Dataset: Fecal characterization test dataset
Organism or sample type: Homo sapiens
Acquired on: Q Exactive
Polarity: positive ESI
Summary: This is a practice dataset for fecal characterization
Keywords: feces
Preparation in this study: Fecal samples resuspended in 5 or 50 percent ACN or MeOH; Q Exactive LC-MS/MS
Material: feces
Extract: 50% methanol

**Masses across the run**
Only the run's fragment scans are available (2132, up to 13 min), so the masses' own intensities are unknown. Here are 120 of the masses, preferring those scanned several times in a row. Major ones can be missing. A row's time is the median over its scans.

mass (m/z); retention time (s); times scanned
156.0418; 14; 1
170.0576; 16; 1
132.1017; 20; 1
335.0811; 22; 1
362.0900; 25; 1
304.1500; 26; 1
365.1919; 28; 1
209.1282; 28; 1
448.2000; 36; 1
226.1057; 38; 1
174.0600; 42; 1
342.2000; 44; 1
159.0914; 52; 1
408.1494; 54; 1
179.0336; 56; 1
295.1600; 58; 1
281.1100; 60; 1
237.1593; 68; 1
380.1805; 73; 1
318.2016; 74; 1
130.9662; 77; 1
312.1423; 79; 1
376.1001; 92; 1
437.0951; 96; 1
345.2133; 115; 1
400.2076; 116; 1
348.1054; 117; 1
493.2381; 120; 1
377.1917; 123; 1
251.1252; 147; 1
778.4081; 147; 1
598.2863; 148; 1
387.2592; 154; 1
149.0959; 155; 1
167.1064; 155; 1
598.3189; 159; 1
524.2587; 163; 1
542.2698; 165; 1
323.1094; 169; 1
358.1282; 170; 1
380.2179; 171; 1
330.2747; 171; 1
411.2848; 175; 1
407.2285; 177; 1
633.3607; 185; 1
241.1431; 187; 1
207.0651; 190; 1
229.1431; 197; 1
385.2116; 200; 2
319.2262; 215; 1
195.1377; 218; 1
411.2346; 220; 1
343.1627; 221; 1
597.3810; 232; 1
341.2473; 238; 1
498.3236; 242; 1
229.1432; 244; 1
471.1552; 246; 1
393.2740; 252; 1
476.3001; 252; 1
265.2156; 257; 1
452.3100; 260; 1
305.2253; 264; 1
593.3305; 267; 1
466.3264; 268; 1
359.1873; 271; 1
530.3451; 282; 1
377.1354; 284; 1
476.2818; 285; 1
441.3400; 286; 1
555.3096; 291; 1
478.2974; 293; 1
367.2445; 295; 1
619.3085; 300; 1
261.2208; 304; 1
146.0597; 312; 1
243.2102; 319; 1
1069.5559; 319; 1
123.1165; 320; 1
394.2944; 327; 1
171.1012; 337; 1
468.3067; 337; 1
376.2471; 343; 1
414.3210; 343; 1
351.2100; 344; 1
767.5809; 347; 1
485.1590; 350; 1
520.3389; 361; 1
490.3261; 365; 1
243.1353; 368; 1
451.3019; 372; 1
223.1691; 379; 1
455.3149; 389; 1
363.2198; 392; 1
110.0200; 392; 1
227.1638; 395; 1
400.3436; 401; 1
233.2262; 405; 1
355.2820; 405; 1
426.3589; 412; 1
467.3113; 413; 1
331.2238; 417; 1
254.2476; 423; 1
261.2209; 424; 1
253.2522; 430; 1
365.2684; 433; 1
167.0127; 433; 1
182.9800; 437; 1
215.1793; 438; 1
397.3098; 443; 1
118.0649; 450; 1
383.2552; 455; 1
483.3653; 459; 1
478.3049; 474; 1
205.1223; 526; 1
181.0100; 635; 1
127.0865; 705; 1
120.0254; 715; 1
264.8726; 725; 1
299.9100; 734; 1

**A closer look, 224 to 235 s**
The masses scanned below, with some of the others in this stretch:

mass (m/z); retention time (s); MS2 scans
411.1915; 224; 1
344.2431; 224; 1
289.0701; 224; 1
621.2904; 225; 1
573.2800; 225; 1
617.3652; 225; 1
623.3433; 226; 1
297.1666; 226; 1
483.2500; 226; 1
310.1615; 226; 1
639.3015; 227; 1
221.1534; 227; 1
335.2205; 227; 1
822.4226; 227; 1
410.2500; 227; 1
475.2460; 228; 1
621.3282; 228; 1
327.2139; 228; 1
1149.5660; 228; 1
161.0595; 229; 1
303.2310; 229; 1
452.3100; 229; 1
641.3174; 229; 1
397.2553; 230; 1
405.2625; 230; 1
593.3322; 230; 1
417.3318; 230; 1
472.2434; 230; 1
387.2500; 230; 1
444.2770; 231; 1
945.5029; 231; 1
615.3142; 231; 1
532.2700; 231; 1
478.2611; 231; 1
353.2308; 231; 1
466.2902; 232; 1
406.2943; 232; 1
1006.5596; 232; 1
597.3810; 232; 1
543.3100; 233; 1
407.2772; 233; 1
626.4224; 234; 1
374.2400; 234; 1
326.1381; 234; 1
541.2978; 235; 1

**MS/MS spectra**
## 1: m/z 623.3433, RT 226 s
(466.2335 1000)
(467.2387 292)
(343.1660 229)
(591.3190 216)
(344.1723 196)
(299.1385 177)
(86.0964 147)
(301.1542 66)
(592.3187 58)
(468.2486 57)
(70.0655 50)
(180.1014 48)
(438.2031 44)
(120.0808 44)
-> Best ion formula, uncertain: C34H47N4O7+. Confidence 0.66.
Peak assignments:
  70.0655 C4H8N+
  86.0964 C5H12N+
  120.0808 C8H10N+
  180.1014 C10H14NO2+
  299.1385 C17H19N2O3+
  301.1542 C17H21N2O3+
  343.1660 C19H23N2O4+
  344.1723 C19H24N2O4+•
  438.2031 C24H28N3O5+ (C10H19NO2 lost)
  466.2335 C26H32N3O5+ (C8H15NO2 lost)
  468.2486 C26H34N3O5+ (C8H13NO2 lost)
  591.3190 C33H43N4O6+ (CH4O lost)

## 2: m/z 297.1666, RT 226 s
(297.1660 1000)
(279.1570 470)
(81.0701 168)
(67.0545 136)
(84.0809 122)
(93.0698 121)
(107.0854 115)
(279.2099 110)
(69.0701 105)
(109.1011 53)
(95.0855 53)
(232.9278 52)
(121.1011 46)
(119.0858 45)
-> Precursor loses H2O to 279.1570. By mass alone: 121.1011 C9H13+, 119.0858 C9H11+, 109.1011 C8H13+, 107.0854 C8H11+, 95.0855 C7H11+, 93.0698 C7H9+, 84.0809 C5H10N+, 81.0701 C6H9+, 69.0701 C5H9+, 67.0545 C5H7+. Commonly read as 84.0809 (lysine or pipecolate immonium), though other structures fit. No confident formula. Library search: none.

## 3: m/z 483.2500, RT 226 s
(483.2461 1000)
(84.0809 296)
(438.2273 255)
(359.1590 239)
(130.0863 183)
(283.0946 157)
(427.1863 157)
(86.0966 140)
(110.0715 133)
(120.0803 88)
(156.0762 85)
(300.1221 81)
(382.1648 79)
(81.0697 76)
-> By mass alone: 156.0762 C6H10N3O2+, 130.0863 C6H12NO2+, 120.0803 C8H10N+, 110.0715 C5H8N3+, 86.0966 C5H12N+, 84.0809 C5H10N+, 81.0697 C6H9+. Commonly read as 120.0803 (phenylalanine immonium), 110.0715 (histidine immonium), 86.0966 (leucine or isoleucine immonium), though other structures fit. No confident formula. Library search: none.

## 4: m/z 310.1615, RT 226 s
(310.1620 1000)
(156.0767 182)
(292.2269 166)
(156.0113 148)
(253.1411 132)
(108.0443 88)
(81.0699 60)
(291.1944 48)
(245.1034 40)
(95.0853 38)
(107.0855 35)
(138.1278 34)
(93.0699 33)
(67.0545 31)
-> By mass alone: 138.1278 C9H16N+, 108.0443 C6H6NO+, 107.0855 C8H11+, 95.0853 C7H11+, 93.0699 C7H9+, 81.0699 C6H9+, 67.0545 C5H7+. No confident formula. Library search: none.

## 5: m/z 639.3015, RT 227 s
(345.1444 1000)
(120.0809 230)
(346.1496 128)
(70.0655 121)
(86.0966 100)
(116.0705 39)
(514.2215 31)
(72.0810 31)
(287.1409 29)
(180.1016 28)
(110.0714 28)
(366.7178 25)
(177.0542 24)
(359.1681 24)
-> Best ion formula, uncertain: C33H43N4O9+. This ion alone may not settle the call. Confidence 0.64.
Peak assignments:
  70.0655 C4H8N+
  86.0966 C5H12N+
  120.0809 C8H10N+
  345.1444 C18H21N2O5+

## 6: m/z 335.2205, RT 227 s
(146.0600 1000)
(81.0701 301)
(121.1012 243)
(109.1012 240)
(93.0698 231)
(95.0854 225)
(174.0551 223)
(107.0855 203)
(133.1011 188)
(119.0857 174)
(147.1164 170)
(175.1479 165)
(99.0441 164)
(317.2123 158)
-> Likely formula C20H30O4 ([M+H]+, ion C20H31O4+). Confidence 0.89.
Peak assignments:
  81.0701 C6H9+
  93.0698 C7H9+
  95.0854 C7H11+
  99.0441 C5H7O2+
  107.0855 C8H11+
  109.1012 C8H13+
  119.0857 C9H11+
  121.1012 C9H13+
  133.1011 C10H13+
  147.1164 C11H15+ (C9H16O4 lost)
  175.1479 C13H19+ (C7H12O4 lost)

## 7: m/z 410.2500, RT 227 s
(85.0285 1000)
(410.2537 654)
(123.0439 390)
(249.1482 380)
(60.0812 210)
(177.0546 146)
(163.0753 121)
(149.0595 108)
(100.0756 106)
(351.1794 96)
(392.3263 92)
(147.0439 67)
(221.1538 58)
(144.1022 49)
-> By mass alone: 123.0439 C7H7O2+, 100.0756 C5H10NO+, 85.0285 C4H5O2+, 60.0812 C3H10N+. Commonly read as 85.0285 (the acylcarnitine marker), though other structures fit. No confident formula. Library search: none.

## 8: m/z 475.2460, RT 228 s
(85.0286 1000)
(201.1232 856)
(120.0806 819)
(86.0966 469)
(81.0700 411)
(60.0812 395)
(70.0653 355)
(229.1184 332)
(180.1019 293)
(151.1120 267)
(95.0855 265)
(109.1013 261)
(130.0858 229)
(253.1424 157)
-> Tentative formulas, best first: C22H39N2O7S+ 0.54. If C22H39N2O7S+: peaks explained: 253.1424 C14H21O4+, 229.1184 C10H17N2O4+, 201.1232 C9H17N2O3+, 180.1019 C10H14NO2+, 151.1120 C10H15O+, 130.0858 C6H12NO2+, 120.0806 C8H10N+, 109.1013 C8H13+, 95.0855 C7H11+, 86.0966 C5H12N+, 85.0286 C4H5O2+, 81.0700 C6H9+, 70.0653 C4H8N+, 60.0812 C3H10N+. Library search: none.

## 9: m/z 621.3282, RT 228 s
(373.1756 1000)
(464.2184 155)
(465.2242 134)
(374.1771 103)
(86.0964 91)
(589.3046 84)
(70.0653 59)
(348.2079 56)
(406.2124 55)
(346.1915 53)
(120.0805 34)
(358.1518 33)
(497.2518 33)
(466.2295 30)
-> Best ion formula, uncertain: C34H45N4O7+. Confidence 0.74.
Peak assignments:
  70.0653 C4H8N+
  86.0964 C5H12N+
  346.1915 C22H24N3O+
  373.1756 C20H25N2O5+
  406.2124 C24H28N3O3+
  464.2184 C26H30N3O5+ (C8H15NO2 lost)
  465.2242 C26H31N3O5+•

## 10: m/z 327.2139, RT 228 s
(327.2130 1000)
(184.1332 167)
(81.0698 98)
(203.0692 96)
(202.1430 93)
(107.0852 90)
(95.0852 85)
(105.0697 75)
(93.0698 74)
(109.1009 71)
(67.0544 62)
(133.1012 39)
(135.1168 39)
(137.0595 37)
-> By mass alone: 135.1168 C10H15+, 133.1012 C10H13+, 109.1009 C8H13+, 107.0852 C8H11+, 105.0697 C8H9+, 95.0852 C7H11+, 93.0698 C7H9+, 81.0698 C6H9+, 67.0544 C5H7+. No confident formula. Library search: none.

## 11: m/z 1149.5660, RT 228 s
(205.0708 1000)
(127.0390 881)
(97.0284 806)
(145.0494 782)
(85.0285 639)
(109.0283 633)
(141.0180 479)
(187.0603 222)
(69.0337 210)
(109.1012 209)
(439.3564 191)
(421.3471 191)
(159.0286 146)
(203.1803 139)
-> Tentatively CC(=O)OC1CC(C)(C)CC2C3=CCC4C5(C)CCC(OC6OC(C(=O)O)C(O)C(OC7OCC(O)C(O)C7OC7OC(CO)C(O)C(O)C7O)C6OC6OC(CO)C(O)C(O)C6O)C(C)(C)C5CCC4(C)C3(C)CC(O)C12CO or a related isomer (C55H88O25, [M+H]+). Confidence 0.51.
Peak assignments:
  69.0337 C4H5O+
  85.0285 C4H5O2+
  97.0284 C5H5O2+
  109.0283 C6H5O2+
  109.1012 C8H13+
  127.0390 C6H7O3+
  141.0180 C6H5O4+
  145.0494 C6H9O4+
  159.0286 C6H7O5+
  187.0603 C8H11O5+
  205.0708 C8H13O6+
  421.3471 C30H45O+
  439.3564 C30H47O2+

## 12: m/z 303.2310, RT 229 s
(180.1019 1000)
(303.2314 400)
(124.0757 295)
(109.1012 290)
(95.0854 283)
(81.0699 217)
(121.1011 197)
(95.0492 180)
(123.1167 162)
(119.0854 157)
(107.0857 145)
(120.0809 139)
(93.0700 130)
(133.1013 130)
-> By mass alone: 133.1013 C10H13+, 123.1167 C9H15+, 121.1011 C9H13+, 119.0854 C9H11+, 109.1012 C8H13+, 107.0857 C8H11+, 95.0854 C7H11+, 95.0492 C6H7O+, 93.0700 C7H9+, 81.0699 C6H9+. No confident formula. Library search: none.

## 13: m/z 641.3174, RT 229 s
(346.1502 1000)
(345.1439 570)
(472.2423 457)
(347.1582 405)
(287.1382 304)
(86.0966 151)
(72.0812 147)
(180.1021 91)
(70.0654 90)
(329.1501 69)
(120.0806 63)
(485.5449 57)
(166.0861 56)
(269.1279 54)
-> By mass alone: 120.0806 C8H10N+, 86.0966 C5H12N+, 72.0812 C4H10N+, 70.0654 C4H8N+. Commonly read as 86.0966 (leucine or isoleucine immonium), though other structures fit. No confident formula. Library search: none.

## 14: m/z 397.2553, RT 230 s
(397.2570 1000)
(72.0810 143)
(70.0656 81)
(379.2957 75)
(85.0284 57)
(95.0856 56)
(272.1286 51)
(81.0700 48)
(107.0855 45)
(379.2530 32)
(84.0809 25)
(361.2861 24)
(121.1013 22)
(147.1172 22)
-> By mass alone: 147.1172 C11H15+, 121.1013 C9H13+, 107.0855 C8H11+, 95.0856 C7H11+, 85.0284 C4H5O2+, 84.0809 C5H10N+, 81.0700 C6H9+, 72.0810 C4H10N+, 70.0656 C4H8N+. Commonly read as 84.0809 (lysine or pipecolate immonium), 70.0656 (proline immonium), though other structures fit. No confident formula. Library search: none.

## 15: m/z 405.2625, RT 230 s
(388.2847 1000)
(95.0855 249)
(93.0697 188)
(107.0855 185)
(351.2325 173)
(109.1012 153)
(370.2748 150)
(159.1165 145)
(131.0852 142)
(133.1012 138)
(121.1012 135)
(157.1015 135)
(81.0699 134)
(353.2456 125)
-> Likely formula C24H36O5 ([M+H]+, ion C24H37O5+). Confidence 0.72. Likely class: Steroids and steroid derivatives.
Peak assignments:
  81.0699 C6H9+
  93.0697 C7H9+
  95.0855 C7H11+
  107.0855 C8H11+
  109.1012 C8H13+
  121.1012 C9H13+
  131.0852 C10H11+
  133.1012 C10H13+
  157.1015 C12H13+
  159.1165 C12H15+
  351.2325 C24H31O2+ (3 H2O lost)

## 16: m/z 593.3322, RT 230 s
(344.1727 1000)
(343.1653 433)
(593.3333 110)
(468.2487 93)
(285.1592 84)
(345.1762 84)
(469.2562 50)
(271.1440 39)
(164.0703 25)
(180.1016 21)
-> Likely formula C33H44N4O6 ([M+H]+, ion C33H45N4O6+). Confidence 0.74. Likely class: Tetrapyrroles and derivatives.
Chance of each structure for C33H44N4O6 [M+H]+:
  CCC1=C(C)C(Cc2[nH]c(C=C3N=C(CC4NC(=O)C(C)C4CC)C(C)=C3CCC(=O)O)c(CCC(=O)O)c2C)NC1=O (in silico) 0.16
  not listed 0.84
Peak assignments:
  285.1592 C17H21N2O2+
  343.1653 C19H23N2O4+
  344.1727 C19H24N2O4+•
  468.2487 C26H34N3O5+ (C7H11NO lost)
  593.3333 C33H45N4O6+ precursor

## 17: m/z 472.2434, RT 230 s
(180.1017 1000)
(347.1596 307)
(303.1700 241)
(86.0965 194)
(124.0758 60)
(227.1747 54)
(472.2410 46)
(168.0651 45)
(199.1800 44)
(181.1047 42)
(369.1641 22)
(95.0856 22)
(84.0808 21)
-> By mass alone: 124.0758 C7H10NO+, 86.0965 C5H12N+. Commonly read as 86.0965 (leucine or isoleucine immonium), though other structures fit. Tentative formulas, best first: C25H34N3O6+ 0.45. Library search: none.

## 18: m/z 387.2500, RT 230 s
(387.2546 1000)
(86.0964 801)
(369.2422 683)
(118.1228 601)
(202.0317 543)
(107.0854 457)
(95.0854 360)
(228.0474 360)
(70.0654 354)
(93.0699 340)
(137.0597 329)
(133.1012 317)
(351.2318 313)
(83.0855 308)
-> By mass alone: 133.1012 C10H13+, 118.1228 C6H16NO+, 107.0854 C8H11+, 95.0854 C7H11+, 93.0699 C7H9+, 86.0964 C5H12N+, 83.0855 C6H11+, 70.0654 C4H8N+. Commonly read as 86.0964 (leucine or isoleucine immonium), 70.0654 (proline immonium), though other structures fit. No confident formula. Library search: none.

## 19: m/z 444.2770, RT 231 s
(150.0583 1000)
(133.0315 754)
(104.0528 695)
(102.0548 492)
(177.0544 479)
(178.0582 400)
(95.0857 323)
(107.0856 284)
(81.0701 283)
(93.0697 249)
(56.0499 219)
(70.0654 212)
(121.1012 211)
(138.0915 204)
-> Tentative formulas, best first: C23H42NO5S+ 0.66. If C23H42NO5S+: fragments: 177.0544 C10H9O3+, 150.0583 C5H12NO2S+, 138.0915 C8H12NO+, 133.0315 C5H9O2S+, 121.1012 C9H13+, 107.0856 C8H11+, 104.0528 C4H10NS+, 102.0548 C4H8NO2+, 95.0857 C7H11+, 93.0697 C7H9+, 81.0701 C6H9+, 70.0654 C4H8N+, 56.0499 C3H6N+. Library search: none.

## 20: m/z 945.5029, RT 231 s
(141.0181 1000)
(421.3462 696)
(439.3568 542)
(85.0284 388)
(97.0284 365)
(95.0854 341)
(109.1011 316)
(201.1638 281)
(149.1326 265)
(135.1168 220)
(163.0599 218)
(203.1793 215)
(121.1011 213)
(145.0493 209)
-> Likely formula C47H76O19 ([M+H]+, ion C47H77O19+). Confidence 0.99.
Chance of each structure for C47H76O19 [M+H]+:
  Kudzusaponin SA2, CC1(C)CC2C3=CCC4C5(C)CCC(OC6OC(C(=O)O)C(O)C(O)C6OC6OC(CO)C(O)C(O)C6O)C(C)(CO)C5CCC4(C)C3(C)CCC2(C)C(OC2OCC(O)C(O)C2O)C1O 0.15
  not listed 0.85
Peak assignments:
  85.0284 C4H5O2+
  95.0854 C7H11+
  97.0284 C5H5O2+
  109.1011 C8H13+
  121.1011 C9H13+
  135.1168 C10H15+
  141.0181 C6H5O4+
  145.0493 C6H9O4+
  149.1326 C11H17+
  163.0599 C6H11O5+
  201.1638 C15H21+
  203.1793 C15H23+
  421.3462 C30H45O+
  439.3568 C30H47O2+

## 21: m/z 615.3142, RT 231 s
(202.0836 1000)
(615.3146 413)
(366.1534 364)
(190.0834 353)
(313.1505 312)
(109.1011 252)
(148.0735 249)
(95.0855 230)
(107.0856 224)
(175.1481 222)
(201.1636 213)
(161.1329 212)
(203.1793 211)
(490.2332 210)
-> Elutes with scan 16, and the two masses fit one molecule, C33H44N4O6, as [M+H]+ there and [M+Na]+ here. So this ion is probably C33H44N4NaO6+.
Chance of each structure for C33H44N4O6 [M+Na]+:
  Urobilinogen, CCC1=C(C)C(Cc2[nH]c(Cc3[nH]c(CC4NC(=O)C(C)=C4CC)c(C)c3CCC(=O)O)c(CCC(=O)O)c2C)NC1=O 0.35
  CCC1=C(C)C(Cc2[nH]c(Cc3[nH]c(CC4NC(=O)C(CC)=C4C)c(C)c3CCC(=O)O)c(CCC(=O)O)c2C)NC1=O 0.05
  CCC=C(C)C(Cc1[nH]c(C=C2N=C(CC3NC(=O)C(C)=C3CC)C(C)=C2CCC(=O)O)c(CCC(=O)O)c1C)NC=O 0.03
  not listed 0.57
Peak assignments:
  95.0855 C7H11+
  107.0856 C8H11+
  109.1011 C8H13+
  148.0735 C7H11NNaO+
  161.1329 C12H17+
  175.1481 C13H19+
  190.0834 C9H13NNaO2+
  201.1636 C15H21+
  202.0836 C10H13NNaO2+
  203.1793 C15H23+
  313.1505 C13H21N4O5+
  615.3146 C33H44N4NaO6+ precursor

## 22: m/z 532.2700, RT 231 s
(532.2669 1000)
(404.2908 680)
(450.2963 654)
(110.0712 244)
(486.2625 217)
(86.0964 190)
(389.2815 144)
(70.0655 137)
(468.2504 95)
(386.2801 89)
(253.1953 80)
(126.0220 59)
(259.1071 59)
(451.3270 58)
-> By mass alone: 110.0712 C5H8N3+, 86.0964 C5H12N+, 70.0655 C4H8N+. Commonly read as 110.0712 (histidine immonium), 86.0964 (leucine or isoleucine immonium), 70.0655 (proline immonium), though other structures fit. No confident formula. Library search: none.

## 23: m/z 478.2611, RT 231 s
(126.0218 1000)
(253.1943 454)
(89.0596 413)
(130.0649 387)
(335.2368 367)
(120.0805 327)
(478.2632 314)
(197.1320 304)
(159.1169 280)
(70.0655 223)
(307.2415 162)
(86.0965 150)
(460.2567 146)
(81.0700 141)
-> Best ion formula, uncertain: C26H40NO5S+. Confidence 0.74. Likely class: Steroids and steroid derivatives.
Peak assignments:
  70.0655 C4H8N+
  81.0700 C6H9+
  86.0965 C5H12N+
  120.0805 C8H10N+
  126.0218 C2H8NO3S+
  130.0649 C9H8N+
  159.1169 C12H15+
  197.1320 C15H17+
  253.1943 C19H25+
  307.2415 C23H31+ (C3H9NO5S lost)
  335.2368 C24H31O+
  478.2632 C26H40NO5S+ precursor

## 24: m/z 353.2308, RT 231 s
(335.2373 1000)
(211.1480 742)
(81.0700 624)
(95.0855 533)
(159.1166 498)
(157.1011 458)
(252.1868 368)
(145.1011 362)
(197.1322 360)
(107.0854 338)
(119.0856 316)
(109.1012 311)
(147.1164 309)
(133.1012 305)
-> Best ion formula, uncertain: C20H33O5+. This ion alone may not settle the call. Confidence 0.71.
Peak assignments:
  81.0700 C6H9+
  95.0855 C7H11+
  107.0854 C8H11+
  109.1012 C8H13+
  119.0856 C9H11+
  133.1012 C10H13+
  145.1011 C11H13+
  147.1164 C11H15+
  157.1011 C12H13+
  159.1166 C12H15+ (C8H18O5 lost)
  252.1868 C19H24+•

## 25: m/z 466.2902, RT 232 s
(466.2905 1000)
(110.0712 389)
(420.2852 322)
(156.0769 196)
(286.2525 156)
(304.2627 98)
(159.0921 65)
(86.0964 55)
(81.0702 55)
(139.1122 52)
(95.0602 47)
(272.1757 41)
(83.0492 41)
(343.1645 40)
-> Best ion formula, uncertain: C24H40N3O6+. Confidence 0.64.
Peak assignments:
  81.0702 C6H9+
  83.0492 C5H7O+
  86.0964 C5H12N+
  95.0602 C5H7N2+
  110.0712 C5H8N3+
  139.1122 C9H15O+
  156.0769 C6H10N3O2+
  159.0921 C10H11N2+
  272.1757 C16H22N3O+ (C8H18O5 lost)
  286.2525 C20H32N+ (C4H8N2O6 lost)
  304.2627 C20H34NO+ (C4H6N2O5 lost)
  420.2852 C23H38N3O4+ (CH2O2 lost)
  466.2905 C24H40N3O6+ precursor

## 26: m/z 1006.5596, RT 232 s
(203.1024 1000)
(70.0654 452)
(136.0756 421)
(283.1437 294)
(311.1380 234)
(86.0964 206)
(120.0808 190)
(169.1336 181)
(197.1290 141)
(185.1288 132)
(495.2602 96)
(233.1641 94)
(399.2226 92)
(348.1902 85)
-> Best ion formula, uncertain: C51H76N9O12+. Confidence 0.74.
Peak assignments:
  70.0654 C4H8N+
  86.0964 C5H12N+
  120.0808 C8H10N+
  136.0756 C8H10NO+
  169.1336 C9H17N2O+
  185.1288 C9H17N2O2+
  197.1290 C10H17N2O2+
  203.1024 C8H15N2O4+
  233.1641 C14H21N2O+
  283.1437 C17H19N2O2+
  311.1380 C18H19N2O3+

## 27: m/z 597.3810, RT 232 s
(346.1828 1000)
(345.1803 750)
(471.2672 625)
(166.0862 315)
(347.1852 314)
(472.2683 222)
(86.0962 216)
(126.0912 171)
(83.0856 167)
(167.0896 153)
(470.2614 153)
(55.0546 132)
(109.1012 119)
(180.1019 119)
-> By mass alone: 126.0912 C7H12NO+, 109.1012 C8H13+, 86.0962 C5H12N+, 83.0856 C6H11+, 55.0546 C4H7+. No confident formula. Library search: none.

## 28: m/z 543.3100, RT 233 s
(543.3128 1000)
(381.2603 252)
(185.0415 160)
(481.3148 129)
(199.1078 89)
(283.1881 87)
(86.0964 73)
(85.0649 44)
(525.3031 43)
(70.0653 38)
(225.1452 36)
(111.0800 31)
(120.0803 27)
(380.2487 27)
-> By mass alone: 120.0803 C8H10N+, 86.0964 C5H12N+, 85.0649 C5H9O+, 70.0653 C4H8N+. Commonly read as 86.0964 (leucine or isoleucine immonium), though other structures fit. Tentative formulas, best first: C27H47N2O7S+ 0.32. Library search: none.

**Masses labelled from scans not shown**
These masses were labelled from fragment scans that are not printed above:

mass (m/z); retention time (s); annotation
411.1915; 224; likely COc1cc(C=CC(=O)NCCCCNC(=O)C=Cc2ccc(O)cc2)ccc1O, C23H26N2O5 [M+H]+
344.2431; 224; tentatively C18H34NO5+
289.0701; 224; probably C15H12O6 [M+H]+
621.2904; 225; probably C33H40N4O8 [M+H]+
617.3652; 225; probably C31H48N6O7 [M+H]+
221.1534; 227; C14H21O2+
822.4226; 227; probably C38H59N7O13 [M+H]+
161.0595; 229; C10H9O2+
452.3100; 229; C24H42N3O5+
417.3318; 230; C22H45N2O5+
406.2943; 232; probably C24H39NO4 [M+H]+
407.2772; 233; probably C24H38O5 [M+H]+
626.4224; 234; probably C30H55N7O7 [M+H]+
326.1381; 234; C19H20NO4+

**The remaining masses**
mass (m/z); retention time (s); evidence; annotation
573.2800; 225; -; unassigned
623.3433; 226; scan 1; tentatively C34H47N4O7+
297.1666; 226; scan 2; unassigned
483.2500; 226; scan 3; unassigned
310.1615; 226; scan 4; unassigned
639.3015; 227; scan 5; tentatively C33H43N4O9+
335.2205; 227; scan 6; probably C20H30O4 [M+H]+
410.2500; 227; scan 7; unassigned
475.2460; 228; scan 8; unassigned
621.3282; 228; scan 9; tentatively C34H45N4O7+
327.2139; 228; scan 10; unassigned
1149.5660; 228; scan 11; tentatively CC(=O)OC1CC(C)(C)CC2C3=CCC4C5(C)CCC(OC6OC(C(=O)O)C(O)C(OC7OCC(O)C(O)C7OC7OC(CO)C(O)C(O)C7O)C6OC6OC(CO)C(O)C(O)C6O)C(C)(C)C5CCC4(C)C3(C)CC(O)C12CO or an isomer, C55H88O25 [M+H]+
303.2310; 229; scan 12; unassigned
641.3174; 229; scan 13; unassigned
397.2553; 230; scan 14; unassigned
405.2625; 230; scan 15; probably C24H36O5 [M+H]+
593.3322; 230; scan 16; probably C33H44N4O6 [M+H]+
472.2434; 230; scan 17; unassigned
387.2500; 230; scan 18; unassigned
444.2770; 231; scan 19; unassigned
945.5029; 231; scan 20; probably C47H76O19 [M+H]+
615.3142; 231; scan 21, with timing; probably [M+Na]+ of the molecule that gives 593.3322 (C33H44N4O6)
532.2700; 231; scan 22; unassigned
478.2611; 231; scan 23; tentatively C26H40NO5S+
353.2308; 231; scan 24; tentatively C20H33O5+
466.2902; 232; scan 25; tentatively C24H40N3O6+
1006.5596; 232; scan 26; tentatively C51H76N9O12+
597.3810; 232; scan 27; unassigned
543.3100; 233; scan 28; unassigned
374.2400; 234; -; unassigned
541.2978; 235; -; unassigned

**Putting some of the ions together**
- At 230 s, 2 masses probably come from one molecule, C33H44N4O6: 593.3322 [M+H]+ and 615.3142 [M+Na]+.